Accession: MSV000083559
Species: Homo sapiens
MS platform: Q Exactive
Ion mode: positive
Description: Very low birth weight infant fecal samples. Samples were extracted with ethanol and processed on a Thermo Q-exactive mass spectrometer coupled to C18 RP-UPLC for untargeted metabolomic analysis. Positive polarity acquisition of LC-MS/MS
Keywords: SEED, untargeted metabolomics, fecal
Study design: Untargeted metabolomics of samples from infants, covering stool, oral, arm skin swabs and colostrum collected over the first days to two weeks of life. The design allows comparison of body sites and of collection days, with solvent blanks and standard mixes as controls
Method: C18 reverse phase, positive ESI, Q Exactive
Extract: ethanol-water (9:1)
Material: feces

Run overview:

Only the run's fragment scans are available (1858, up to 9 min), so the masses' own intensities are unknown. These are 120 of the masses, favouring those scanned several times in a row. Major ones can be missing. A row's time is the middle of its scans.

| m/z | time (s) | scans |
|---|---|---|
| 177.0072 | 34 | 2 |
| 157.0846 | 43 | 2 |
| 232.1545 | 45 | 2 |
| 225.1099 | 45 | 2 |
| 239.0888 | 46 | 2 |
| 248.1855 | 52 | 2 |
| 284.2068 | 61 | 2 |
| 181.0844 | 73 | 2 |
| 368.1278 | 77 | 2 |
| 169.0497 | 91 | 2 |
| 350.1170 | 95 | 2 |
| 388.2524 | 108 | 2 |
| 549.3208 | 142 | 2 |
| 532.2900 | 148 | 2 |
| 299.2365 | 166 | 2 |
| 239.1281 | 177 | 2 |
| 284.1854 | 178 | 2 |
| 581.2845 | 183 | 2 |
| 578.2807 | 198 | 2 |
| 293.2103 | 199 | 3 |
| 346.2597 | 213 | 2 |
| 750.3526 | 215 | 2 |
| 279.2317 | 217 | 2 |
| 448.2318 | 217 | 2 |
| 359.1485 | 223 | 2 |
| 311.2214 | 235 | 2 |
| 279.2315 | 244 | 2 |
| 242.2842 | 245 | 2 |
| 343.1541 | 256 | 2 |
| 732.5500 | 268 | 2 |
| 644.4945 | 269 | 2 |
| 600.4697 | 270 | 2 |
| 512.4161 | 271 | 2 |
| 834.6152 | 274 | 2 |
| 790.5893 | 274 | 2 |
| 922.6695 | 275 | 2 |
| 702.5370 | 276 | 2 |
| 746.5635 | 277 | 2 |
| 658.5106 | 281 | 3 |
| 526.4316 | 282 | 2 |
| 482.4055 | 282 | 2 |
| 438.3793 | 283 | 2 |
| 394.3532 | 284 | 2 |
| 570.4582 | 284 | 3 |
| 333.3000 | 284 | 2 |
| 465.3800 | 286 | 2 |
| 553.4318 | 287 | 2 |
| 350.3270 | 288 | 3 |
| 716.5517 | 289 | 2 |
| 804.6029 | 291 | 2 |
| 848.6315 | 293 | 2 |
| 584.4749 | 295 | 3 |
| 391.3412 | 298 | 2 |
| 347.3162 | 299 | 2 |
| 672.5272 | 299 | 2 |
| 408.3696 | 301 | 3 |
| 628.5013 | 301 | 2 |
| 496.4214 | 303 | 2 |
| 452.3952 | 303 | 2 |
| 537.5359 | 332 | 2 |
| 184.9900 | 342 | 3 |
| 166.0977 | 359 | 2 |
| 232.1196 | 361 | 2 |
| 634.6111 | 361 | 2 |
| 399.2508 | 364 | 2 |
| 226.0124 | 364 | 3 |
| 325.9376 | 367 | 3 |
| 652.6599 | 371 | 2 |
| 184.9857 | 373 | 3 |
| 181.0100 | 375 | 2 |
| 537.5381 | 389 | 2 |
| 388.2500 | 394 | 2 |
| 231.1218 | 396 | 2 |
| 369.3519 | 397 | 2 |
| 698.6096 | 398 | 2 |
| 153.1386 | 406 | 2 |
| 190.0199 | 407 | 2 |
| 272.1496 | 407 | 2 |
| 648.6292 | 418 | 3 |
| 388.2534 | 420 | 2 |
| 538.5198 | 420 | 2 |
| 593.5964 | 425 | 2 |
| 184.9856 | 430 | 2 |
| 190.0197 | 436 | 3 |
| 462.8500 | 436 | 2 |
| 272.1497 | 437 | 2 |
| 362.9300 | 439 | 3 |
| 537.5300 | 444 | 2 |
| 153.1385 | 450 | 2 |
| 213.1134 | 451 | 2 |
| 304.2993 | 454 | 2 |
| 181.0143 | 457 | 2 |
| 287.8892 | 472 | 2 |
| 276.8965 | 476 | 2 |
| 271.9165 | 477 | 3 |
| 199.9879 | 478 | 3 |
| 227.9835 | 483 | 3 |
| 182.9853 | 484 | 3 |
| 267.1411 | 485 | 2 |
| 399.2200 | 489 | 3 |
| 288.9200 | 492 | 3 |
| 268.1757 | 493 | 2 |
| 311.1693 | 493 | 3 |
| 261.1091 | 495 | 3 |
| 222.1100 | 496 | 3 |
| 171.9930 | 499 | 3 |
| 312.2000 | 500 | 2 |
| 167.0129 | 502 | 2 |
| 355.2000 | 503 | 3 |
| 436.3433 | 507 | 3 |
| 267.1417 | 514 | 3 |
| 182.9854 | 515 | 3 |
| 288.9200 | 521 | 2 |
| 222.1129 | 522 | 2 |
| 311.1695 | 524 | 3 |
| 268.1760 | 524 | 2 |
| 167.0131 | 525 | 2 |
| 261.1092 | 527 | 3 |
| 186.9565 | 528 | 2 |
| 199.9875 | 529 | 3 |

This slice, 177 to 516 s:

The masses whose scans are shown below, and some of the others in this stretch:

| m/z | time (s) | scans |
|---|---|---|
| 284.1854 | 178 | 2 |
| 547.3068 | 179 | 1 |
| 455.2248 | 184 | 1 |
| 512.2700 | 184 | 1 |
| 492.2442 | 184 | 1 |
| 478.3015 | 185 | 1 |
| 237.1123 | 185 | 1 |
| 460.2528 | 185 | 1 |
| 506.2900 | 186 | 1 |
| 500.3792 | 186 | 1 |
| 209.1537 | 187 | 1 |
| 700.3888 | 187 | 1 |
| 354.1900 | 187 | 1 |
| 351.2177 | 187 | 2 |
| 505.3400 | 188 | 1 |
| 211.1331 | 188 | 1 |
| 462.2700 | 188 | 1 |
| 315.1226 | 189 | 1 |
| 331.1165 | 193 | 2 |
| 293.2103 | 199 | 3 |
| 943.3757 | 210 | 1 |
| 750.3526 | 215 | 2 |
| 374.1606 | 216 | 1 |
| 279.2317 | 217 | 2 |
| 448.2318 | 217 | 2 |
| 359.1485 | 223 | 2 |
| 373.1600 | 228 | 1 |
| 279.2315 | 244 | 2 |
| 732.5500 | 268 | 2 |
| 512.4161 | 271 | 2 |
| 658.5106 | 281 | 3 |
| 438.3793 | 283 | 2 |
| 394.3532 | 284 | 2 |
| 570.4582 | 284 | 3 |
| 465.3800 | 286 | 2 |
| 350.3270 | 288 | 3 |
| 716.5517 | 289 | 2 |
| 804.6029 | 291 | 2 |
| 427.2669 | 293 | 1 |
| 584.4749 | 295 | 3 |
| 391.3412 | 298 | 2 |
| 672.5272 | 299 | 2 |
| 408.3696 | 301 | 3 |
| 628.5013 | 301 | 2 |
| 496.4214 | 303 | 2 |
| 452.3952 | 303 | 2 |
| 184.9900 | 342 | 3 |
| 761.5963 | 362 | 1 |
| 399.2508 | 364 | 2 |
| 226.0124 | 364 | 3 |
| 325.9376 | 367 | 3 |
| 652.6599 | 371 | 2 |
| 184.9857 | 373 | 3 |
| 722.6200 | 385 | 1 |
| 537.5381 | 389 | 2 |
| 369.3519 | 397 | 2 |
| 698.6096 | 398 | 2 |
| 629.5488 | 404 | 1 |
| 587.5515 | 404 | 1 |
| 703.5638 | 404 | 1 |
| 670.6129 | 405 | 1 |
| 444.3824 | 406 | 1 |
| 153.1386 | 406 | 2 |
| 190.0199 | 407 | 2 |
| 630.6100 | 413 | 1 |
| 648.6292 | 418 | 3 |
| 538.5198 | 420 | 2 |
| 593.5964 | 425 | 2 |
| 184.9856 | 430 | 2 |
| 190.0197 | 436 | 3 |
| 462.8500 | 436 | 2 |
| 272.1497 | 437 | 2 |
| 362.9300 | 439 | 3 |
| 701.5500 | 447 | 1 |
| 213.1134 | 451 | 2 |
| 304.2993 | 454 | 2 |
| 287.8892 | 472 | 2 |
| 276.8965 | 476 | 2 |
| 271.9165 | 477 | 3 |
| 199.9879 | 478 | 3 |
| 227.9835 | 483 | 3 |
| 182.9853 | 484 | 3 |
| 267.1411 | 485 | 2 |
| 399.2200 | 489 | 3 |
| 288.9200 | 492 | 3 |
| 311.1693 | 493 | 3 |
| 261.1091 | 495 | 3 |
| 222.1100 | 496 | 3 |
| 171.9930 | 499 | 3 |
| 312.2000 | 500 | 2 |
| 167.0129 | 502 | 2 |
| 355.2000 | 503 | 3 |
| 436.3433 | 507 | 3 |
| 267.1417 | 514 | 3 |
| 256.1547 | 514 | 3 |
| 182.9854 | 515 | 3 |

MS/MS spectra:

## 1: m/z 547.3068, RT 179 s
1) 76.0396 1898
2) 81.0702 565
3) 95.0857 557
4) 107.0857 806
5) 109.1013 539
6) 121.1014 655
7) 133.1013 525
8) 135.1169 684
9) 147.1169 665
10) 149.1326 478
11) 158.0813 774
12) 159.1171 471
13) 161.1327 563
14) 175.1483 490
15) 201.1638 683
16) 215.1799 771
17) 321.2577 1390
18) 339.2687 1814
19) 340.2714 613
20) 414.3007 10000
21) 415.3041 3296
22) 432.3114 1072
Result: [M+NH4]+ of C26H43NO8S; a weak lead is CC(CCC(=O)NCC(=O)O)C1CCC2C3C(O)CC4CC(OS(=O)(=O)O)CCC4(C)C3CCC12C or something close to it. Estimated probability 0.51. Class: Steroids and steroid derivatives.
Structure candidates for C26H43NO8S [M+NH4]+, most likely first: 0.14 CC(CCC(=O)NCC(=O)O)C1CCC2C3C(O)CC4CC(OS(=O)(=O)O)CCC4(C)C3CCC12C | 0.06 glycochenodeoxycholic acid 7-sulfate, CC(CCC(=O)NCC(=O)O)C1CCC2C3C(OS(=O)(=O)O)CC4CC(O)CCC4(C)C3CCC12C | 0.80 other

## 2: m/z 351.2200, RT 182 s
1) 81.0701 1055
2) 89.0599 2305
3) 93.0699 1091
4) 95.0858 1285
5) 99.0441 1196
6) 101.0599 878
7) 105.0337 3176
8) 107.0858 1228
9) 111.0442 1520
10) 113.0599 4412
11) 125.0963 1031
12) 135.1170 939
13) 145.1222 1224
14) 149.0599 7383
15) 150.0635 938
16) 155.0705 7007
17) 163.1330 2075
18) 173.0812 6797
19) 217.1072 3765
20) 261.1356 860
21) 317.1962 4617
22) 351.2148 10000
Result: Ranked ion formulas (unconfirmed): C17H35O5S+ 0.34. By mass alone: 163.1330 C8H19O3+, 107.0858 C8H11+, 95.0858 C7H11+, 93.0699 C7H9+, 89.0599 C4H9O2+. Possible markers: 89.0599 (polyethylene glycol unit).

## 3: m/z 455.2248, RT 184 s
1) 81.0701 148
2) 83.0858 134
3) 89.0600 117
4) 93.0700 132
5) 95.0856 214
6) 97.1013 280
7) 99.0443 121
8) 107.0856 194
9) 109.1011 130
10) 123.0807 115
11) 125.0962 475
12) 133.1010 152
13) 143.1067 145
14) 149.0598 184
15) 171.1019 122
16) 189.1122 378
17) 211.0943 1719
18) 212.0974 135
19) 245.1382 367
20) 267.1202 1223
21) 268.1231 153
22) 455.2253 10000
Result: Ion formula probably C21H36NaO9+.

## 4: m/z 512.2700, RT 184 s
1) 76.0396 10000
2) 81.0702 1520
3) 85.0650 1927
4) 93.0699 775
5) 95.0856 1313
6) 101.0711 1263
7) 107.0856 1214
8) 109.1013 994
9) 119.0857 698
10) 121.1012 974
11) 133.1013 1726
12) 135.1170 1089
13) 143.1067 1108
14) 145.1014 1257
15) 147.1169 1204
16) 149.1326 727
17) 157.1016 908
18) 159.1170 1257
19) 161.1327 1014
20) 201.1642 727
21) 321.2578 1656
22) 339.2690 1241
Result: Comes out with scan 1, and together they fit one molecule, C26H43NO8S, as [M+NH4]+ there and [M+H-H2O]+ here. That would make the ion C26H42NO7S+.
Structure candidates, most likely first: 0.27 CC(CCC(=O)NCC(=O)O)C1CCC2C3CC=C4CC(OS(=O)(=O)O)CCC4(C)C3CCC12C as [M+H]+ | 0.05 CC(CCC(=O)NCC(=O)O)C1CCC2C3C(O)CC4CC(OS(=O)(=O)O)CCC4(C)C3CCC12C as [M+H-H2O]+ | 0.68 other

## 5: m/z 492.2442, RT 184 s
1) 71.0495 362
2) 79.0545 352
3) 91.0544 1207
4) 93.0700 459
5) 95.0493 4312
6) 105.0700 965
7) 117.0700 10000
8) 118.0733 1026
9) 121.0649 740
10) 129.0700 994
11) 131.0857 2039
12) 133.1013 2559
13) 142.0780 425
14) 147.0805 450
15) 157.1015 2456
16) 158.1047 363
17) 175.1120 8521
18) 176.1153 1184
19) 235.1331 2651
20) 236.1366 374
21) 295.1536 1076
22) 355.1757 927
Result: Ion C22H38NO11+, likely [M+NH4]+ of C22H34O11; structure open. Estimated probability 0.89.

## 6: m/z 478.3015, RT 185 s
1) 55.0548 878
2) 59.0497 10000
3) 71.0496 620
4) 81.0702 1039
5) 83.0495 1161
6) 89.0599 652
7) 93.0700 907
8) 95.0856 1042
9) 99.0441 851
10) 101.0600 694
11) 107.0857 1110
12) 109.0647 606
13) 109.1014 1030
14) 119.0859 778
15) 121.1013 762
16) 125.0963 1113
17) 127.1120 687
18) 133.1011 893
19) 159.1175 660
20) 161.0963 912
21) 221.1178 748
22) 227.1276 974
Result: Ion C23H44NO9+, likely [M+NH4]+ of C23H40O9; structure open. Estimated probability 0.85.

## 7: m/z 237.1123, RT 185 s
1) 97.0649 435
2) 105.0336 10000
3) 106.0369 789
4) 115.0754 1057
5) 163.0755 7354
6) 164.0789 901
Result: Ion C13H17O4+, likely [M+H]+ of C13H16O4; structure open. Estimated probability 0.85. Class: Benzene and substituted derivatives. This scan alone may not settle the call.

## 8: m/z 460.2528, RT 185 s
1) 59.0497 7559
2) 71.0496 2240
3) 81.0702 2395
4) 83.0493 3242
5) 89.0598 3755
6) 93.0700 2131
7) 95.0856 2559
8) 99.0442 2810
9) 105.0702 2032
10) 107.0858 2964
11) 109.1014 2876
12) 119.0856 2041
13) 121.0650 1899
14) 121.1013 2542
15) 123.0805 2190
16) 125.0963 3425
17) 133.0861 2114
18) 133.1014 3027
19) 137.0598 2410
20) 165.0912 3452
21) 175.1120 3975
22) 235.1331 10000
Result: Ion formula probably C22H38NO9+. Estimated probability 0.78.

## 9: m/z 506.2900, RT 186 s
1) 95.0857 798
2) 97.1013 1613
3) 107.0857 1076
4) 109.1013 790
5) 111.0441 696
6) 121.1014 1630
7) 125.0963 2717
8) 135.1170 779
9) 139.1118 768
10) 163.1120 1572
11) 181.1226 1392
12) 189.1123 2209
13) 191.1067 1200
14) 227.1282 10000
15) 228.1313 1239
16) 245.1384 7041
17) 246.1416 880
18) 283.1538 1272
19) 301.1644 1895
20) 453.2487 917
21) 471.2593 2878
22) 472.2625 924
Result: By mass alone: 121.1014 C9H13+, 109.1013 C8H13+, 107.0857 C8H11+, 97.1013 C7H13+, 95.0857 C7H11+.

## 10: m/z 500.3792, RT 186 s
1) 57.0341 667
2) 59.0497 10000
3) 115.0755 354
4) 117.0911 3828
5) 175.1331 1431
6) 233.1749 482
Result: [M+NH4]+ of C24H50O9, probably PPG (8), CC(O)COC(C)COC(C)COC(C)COC(C)COC(C)COC(C)COC(C)CO. Estimated probability 0.72. Class: Organooxygen compounds.
Structure candidates for C24H50O9 [M+NH4]+, most likely first: 0.72 PPG (8), CC(O)COC(C)COC(C)COC(C)COC(C)COC(C)COC(C)COC(C)CO | 0.06 CC(O)COC(C)COC(C)COC(C)COCC(C)OCC(C)OCC(C)OCC(C)O | 0.22 other

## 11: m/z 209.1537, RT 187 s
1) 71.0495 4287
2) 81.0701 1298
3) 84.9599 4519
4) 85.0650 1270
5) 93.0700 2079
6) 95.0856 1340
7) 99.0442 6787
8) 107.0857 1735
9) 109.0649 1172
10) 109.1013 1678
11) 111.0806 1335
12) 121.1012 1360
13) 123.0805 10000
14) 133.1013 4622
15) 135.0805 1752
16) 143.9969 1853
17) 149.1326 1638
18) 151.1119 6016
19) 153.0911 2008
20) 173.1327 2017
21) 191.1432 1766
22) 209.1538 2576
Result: Ion C13H21O2+, likely [M+H]+ of C13H20O2; structure open. Estimated probability 0.78.
Structure candidates for C13H20O2 [M+H]+, most likely first: 0.11 CC(=O)C=CC12OC1(C)CCCC2(C)C | 0.09 3,5,5-trimethyl-4-(3-oxobutyl)cyclohex-2-en-1-one, CC(=O)CCC1C(C)=CC(=O)CC1(C)C | 0.80 other

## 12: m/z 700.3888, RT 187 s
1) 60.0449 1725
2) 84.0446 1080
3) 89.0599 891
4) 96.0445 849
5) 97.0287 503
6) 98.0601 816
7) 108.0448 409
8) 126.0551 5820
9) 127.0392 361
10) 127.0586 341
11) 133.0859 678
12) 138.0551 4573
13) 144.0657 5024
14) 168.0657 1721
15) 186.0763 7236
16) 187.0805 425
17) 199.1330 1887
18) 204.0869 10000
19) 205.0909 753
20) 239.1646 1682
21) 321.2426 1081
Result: Ion formula probably C35H58NO13+. Estimated probability 0.66.

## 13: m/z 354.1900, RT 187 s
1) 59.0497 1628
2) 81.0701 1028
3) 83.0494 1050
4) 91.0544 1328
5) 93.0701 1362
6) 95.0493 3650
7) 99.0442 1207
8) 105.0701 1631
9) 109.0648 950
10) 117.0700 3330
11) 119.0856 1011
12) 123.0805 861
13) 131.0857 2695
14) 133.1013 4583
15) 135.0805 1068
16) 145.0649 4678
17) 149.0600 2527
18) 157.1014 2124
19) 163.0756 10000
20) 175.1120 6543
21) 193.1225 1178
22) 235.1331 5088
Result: Ion formula probably C16H29NNaO6+. Another ion of the same compound would help confirm this. Estimated probability 0.73.

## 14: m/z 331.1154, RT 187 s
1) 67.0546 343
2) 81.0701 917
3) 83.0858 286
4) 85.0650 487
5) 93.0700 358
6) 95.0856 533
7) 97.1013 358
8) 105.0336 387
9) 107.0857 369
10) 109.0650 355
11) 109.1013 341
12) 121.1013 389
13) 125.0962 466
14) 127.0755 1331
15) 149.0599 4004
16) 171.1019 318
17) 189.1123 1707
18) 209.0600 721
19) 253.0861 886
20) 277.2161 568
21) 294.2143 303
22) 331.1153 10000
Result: Ranked ion formulas (unconfirmed): C16H20NaO6+ 0.16; C16H18F3O4+ 0.13. By mass alone: 121.1013 C9H13+, 107.0857 C8H11+, 95.0856 C7H11+, 93.0700 C7H9+, 81.0701 C6H9+.

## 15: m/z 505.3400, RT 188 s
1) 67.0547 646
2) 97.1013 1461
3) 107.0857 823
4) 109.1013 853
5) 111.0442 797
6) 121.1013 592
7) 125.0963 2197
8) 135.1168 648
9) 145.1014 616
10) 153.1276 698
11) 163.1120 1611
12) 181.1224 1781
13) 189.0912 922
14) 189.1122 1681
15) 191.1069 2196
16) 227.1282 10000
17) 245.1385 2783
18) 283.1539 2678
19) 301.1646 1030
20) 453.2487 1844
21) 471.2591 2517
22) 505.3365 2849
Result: By mass alone: 135.1168 C10H15+, 109.1013 C8H13+, 107.0857 C8H11+, 97.1013 C7H13+, 67.0547 C5H7+.

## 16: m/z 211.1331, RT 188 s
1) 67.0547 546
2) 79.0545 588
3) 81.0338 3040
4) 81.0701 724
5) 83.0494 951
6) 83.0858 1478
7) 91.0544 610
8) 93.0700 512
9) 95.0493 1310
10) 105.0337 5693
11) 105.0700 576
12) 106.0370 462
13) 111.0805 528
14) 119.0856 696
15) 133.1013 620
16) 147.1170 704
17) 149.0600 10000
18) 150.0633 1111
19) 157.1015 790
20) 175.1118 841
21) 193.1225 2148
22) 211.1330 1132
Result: Composition C12H19O3+; not identified further. This scan alone may not settle the call. Estimated probability 0.97.

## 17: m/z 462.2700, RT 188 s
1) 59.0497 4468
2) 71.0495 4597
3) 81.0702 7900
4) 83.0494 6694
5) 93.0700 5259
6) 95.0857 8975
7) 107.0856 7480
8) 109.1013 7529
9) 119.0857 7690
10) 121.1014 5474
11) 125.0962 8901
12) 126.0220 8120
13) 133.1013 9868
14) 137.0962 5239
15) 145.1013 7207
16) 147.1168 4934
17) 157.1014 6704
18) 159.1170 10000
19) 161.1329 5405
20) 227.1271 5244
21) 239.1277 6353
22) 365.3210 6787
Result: Ion formula probably C26H40NO4S+. The call may need more than this one scan. Estimated probability 0.53.

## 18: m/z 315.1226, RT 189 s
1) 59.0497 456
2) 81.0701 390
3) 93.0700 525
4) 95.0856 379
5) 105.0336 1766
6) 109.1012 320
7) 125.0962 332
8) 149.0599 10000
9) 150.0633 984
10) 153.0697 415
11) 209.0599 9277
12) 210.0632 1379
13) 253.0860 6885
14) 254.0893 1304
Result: [M+H]+ of C18H18O5; a weak lead is Diethylene glycol dibenzoate, O=C(OCCOCCOC(=O)c1ccccc1)c1ccccc1 or something close to it. Estimated probability 0.54.

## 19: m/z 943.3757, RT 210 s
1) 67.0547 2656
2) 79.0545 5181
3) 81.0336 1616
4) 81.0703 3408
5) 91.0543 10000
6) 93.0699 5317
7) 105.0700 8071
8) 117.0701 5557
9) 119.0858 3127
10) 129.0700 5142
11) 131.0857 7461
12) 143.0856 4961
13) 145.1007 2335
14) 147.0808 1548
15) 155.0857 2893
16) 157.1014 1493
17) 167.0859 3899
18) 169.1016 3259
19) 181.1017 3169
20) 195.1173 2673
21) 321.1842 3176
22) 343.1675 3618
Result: By mass alone: 131.0857 C10H11+, 117.0701 C9H9+, 105.0700 C8H9+, 93.0699 C7H9+, 91.0543 C7H7+. Possible markers: 91.0543 (benzyl or tropylium).

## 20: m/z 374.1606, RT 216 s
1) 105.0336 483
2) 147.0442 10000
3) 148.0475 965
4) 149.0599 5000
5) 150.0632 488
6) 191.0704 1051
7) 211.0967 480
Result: Ion C20H24NO6+, likely [M+NH4]+ of C20H20O6; structure open. This scan alone may not settle the call. Estimated probability 0.90.

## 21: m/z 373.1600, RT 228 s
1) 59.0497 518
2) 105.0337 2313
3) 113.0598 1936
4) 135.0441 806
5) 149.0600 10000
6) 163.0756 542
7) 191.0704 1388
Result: Ranked ion formulas (unconfirmed): C16H25N2O8+ 0.32. By mass alone: 59.0497 C3H7O+.

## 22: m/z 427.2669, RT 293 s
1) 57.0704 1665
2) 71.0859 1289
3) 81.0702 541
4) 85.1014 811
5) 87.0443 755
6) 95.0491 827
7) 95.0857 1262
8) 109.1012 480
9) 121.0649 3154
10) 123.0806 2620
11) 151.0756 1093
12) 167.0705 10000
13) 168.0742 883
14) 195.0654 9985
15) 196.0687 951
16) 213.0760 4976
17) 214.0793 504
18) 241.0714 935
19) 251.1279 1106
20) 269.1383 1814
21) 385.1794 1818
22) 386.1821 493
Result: Ion C23H39O7+, likely [M+H]+ of C23H38O7; structure open. Estimated probability 0.76.

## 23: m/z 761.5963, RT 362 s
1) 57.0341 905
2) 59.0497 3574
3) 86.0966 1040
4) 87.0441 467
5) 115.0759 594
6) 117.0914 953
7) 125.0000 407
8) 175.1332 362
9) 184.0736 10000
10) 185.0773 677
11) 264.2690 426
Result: By mass alone: 115.0759 C6H11O2+, 86.0966 C5H12N+, 59.0497 C3H7O+, 57.0341 C3H5O+.

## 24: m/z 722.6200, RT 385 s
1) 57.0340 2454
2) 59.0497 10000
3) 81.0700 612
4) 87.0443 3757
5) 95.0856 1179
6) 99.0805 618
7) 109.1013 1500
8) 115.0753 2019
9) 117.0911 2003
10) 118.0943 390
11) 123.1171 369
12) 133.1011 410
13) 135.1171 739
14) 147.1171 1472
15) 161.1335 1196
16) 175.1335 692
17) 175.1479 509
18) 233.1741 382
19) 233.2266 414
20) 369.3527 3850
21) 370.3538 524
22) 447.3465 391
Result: Ranked ion formulas (unconfirmed): C44H85NO4P+ 0.11. By mass alone: 147.1171 C11H15+, 109.1013 C8H13+, 87.0443 C4H7O2+, 59.0497 C3H7O+, 57.0340 C3H5O+.

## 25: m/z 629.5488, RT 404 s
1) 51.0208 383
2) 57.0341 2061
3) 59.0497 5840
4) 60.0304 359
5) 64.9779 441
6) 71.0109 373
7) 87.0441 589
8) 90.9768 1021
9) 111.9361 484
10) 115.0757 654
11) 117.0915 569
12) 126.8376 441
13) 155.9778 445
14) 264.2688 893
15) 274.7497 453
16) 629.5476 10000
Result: Ranked ion formulas (unconfirmed): C36H73N2O6+ 0.12. By mass alone: 117.0915 C6H13O2+, 87.0441 C4H7O2+, 59.0497 C3H7O+, 57.0341 C3H5O+.

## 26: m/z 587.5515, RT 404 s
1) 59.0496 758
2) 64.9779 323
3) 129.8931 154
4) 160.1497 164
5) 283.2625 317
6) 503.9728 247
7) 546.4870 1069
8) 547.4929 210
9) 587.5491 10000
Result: Reads as inorganic or metal-containing ion. This scan alone may not settle the call. Estimated probability 0.77.

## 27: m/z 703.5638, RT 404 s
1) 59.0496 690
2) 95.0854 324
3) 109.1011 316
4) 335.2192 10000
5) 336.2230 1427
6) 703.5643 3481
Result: Ion C45H76NaO4+, likely [M+Na]+ of C45H76O4; structure open. Estimated probability 0.78. Class: Steroids and steroid derivatives.

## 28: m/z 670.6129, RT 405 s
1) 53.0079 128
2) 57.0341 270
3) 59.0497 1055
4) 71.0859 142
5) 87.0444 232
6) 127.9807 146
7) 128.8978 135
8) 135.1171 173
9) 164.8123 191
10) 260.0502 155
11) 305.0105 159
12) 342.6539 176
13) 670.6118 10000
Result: Likely the lipid Cer 42:2;O2 (C42H81NO3, [M+Na]+). Another ion of the same compound would help confirm this. Estimated probability 0.79.

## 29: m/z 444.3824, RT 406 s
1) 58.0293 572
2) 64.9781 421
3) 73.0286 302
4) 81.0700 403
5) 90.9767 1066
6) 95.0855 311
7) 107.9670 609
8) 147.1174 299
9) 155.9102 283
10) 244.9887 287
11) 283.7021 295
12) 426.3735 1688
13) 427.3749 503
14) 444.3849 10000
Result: Ion formula probably C29H50NO2+. This scan alone may not settle the call. Estimated probability 0.77.
Structure candidates for C29H49NO2 [M+H]+, most likely first: 0.14 COC1CCC2(C)C3CCC4(C)C(C(C)CCCC(C)C)CCC4C3CC(C#N)C2(O)C1 | 0.06 CCC(CCC(C)C1CCC2C(CC#N)C(C3(C)CCC(O)CC3=O)CCC12C)C(C)C | 0.80 other

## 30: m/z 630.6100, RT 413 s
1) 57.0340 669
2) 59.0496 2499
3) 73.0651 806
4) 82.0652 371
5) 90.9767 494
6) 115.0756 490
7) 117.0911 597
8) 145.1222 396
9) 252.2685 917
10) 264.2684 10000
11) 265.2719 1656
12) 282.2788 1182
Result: By mass alone: 59.0496 C3H7O+, 57.0340 C3H5O+.

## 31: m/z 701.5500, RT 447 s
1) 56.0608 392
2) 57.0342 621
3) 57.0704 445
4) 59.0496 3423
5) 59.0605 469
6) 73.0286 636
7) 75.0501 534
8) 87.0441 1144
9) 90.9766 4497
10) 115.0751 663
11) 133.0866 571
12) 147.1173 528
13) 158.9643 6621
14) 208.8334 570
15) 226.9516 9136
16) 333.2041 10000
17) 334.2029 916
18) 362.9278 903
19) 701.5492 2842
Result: Ion formula probably C42H78KO5+. Another ion of the same compound would help confirm this. Much of the strong signal is not assigned to this ion.

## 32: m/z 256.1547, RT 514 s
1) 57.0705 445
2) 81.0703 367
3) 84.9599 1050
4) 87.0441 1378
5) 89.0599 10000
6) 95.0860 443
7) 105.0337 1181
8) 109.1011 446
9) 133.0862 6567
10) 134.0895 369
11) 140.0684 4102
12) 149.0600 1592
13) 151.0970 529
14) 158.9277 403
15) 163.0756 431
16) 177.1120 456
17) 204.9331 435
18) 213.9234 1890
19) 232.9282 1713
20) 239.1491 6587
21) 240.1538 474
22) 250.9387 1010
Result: Composition C13H22NO4+; not identified further. Another ion of the same compound would help confirm this. Estimated probability 0.93.

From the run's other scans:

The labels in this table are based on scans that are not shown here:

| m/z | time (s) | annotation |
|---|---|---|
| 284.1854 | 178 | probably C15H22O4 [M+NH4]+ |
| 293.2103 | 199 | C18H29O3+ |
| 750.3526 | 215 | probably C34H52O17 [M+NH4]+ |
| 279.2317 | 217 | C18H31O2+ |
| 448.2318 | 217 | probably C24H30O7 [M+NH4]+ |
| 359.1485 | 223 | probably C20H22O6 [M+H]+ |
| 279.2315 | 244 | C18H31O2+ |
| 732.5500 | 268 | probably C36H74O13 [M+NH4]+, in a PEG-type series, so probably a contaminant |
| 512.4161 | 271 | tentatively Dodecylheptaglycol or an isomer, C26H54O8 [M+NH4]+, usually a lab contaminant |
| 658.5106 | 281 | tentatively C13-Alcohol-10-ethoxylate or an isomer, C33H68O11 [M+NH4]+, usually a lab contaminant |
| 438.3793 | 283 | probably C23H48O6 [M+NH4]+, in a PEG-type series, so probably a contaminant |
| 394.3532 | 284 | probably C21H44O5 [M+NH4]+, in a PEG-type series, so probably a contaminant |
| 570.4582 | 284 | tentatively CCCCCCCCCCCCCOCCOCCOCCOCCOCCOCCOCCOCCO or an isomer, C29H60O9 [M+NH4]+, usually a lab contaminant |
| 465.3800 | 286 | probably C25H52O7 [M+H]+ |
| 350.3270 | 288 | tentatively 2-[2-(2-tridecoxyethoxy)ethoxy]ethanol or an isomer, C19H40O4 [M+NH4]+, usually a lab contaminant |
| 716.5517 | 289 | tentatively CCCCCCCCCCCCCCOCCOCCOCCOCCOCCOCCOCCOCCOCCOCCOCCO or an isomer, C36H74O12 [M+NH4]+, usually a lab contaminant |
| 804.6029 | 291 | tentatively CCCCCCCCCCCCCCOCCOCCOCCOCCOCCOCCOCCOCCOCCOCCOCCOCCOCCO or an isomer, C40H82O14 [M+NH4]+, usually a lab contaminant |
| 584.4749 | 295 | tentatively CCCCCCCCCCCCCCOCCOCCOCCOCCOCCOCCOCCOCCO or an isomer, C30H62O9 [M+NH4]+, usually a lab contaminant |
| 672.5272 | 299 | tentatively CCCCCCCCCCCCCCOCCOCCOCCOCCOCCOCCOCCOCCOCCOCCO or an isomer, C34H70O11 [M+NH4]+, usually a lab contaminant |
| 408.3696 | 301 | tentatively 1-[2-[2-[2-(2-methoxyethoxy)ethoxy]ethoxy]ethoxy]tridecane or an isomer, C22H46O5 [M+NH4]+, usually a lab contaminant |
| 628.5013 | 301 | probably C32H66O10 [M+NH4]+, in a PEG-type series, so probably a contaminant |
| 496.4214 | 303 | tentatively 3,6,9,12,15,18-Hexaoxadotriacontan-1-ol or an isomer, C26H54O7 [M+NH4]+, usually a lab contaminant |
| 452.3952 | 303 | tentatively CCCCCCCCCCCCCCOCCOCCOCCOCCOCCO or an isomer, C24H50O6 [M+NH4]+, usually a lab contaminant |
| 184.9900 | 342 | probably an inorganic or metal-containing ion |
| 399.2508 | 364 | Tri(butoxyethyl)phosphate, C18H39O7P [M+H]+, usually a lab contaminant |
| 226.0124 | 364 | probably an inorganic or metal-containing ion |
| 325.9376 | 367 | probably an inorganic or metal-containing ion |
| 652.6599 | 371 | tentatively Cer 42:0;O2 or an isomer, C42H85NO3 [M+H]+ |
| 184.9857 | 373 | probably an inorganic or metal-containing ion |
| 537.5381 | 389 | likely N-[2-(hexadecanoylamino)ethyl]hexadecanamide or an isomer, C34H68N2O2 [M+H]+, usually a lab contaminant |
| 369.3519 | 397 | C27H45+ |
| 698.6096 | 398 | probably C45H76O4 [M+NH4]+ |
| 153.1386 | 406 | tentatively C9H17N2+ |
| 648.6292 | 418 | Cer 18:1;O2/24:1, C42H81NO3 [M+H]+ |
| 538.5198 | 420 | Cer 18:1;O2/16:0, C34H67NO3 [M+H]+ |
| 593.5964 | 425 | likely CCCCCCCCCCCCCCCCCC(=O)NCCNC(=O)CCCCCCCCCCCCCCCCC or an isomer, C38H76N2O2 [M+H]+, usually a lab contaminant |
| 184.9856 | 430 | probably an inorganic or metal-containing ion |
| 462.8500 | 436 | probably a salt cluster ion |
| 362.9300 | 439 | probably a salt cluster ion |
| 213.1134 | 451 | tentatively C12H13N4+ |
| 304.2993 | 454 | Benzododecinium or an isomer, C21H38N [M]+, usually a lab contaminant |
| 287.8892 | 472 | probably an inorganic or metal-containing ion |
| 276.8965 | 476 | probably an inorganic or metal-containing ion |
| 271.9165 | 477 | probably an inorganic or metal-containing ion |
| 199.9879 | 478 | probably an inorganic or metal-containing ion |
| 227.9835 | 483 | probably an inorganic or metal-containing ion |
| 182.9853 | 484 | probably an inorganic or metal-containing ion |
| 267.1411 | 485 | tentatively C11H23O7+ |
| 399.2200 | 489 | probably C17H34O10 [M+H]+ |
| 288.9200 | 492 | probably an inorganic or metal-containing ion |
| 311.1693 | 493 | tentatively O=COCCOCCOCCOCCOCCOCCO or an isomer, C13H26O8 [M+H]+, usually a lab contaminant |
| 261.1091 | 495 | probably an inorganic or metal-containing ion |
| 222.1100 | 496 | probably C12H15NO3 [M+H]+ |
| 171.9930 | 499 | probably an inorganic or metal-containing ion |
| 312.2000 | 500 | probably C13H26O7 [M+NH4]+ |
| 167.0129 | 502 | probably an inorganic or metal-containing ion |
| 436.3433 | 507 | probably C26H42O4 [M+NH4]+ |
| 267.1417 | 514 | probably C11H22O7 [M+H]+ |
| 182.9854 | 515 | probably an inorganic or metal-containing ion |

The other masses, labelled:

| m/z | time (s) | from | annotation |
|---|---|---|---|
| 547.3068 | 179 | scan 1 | tentatively CC(CCC(=O)NCC(=O)O)C1CCC2C3C(O)CC4CC(OS(=O)(=O)O)CCC4(C)C3CCC12C or an isomer, C26H43NO8S [M+NH4]+ |
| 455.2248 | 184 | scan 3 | tentatively C21H36NaO9+ |
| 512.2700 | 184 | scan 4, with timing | probably [M+H-H2O]+ of the molecule that gives 547.3068 (C26H43NO8S) |
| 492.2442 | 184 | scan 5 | probably C22H34O11 [M+NH4]+ |
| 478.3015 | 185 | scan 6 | probably C23H40O9 [M+NH4]+ |
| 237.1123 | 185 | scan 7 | probably C13H16O4 [M+H]+ |
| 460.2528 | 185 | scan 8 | tentatively C22H38NO9+ |
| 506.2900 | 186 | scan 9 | unknown |
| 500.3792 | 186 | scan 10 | likely PPG (8), C24H50O9 [M+NH4]+, usually a lab contaminant |
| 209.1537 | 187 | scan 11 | probably C13H20O2 [M+H]+ |
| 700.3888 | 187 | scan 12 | tentatively C35H58NO13+ |
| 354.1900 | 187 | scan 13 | tentatively C16H29NNaO6+ |
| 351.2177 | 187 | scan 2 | unknown |
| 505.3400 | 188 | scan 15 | unknown |
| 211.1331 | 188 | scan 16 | probably C12H19O3+ |
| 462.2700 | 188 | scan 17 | tentatively C26H40NO4S+ |
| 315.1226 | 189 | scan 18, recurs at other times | tentatively Diethylene glycol dibenzoate or an isomer, C18H18O5 [M+H]+, usually a lab contaminant (perhaps background, or a peak's tail) |
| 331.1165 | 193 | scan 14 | unknown |
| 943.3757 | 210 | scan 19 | unknown |
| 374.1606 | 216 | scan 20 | probably C20H20O6 [M+NH4]+ |
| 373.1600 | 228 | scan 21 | unknown |
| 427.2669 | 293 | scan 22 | probably C23H38O7 [M+H]+ |
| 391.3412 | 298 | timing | probably [M+H]+ of the molecule that gives 408.3696 (C22H46O5), usually a lab contaminant |
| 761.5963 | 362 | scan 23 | unknown |
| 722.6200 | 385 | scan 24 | unknown |
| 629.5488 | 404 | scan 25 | unknown |
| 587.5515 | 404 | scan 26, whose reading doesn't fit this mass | unknown |
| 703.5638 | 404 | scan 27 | probably C45H76O4 [M+Na]+ |
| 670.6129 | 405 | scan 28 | likely Cer 42:2;O2, C42H81NO3 [M+Na]+ |
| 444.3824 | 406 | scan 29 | tentatively C29H50NO2+ |
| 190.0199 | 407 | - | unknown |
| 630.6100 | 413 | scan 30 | unknown |
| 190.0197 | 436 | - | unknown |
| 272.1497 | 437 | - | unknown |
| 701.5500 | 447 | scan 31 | tentatively C42H78KO5+ (the spectrum may be mixed) |
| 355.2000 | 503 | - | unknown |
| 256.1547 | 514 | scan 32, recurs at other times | probably C13H22NO4+ (perhaps background, or a peak's tail) |

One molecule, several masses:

- At 179 s, 2 masses probably come from one molecule, tentatively CC(CCC(=O)NCC(=O)O)C1CCC2C3C(O)CC4CC(OS(=O)(=O)O)CCC4(C)C3CCC12C or an isomer (C26H43NO8S): 547.3068 [M+NH4]+ and 512.2700 [M+H-H2O]+.
- At 301 s, 2 masses probably come from one molecule, tentatively 1-[2-[2-[2-(2-methoxyethoxy)ethoxy]ethoxy]ethoxy]tridecane or an isomer (C22H46O5), usually a lab contaminant: 408.3696 [M+NH4]+ and 391.3412 [M+H]+.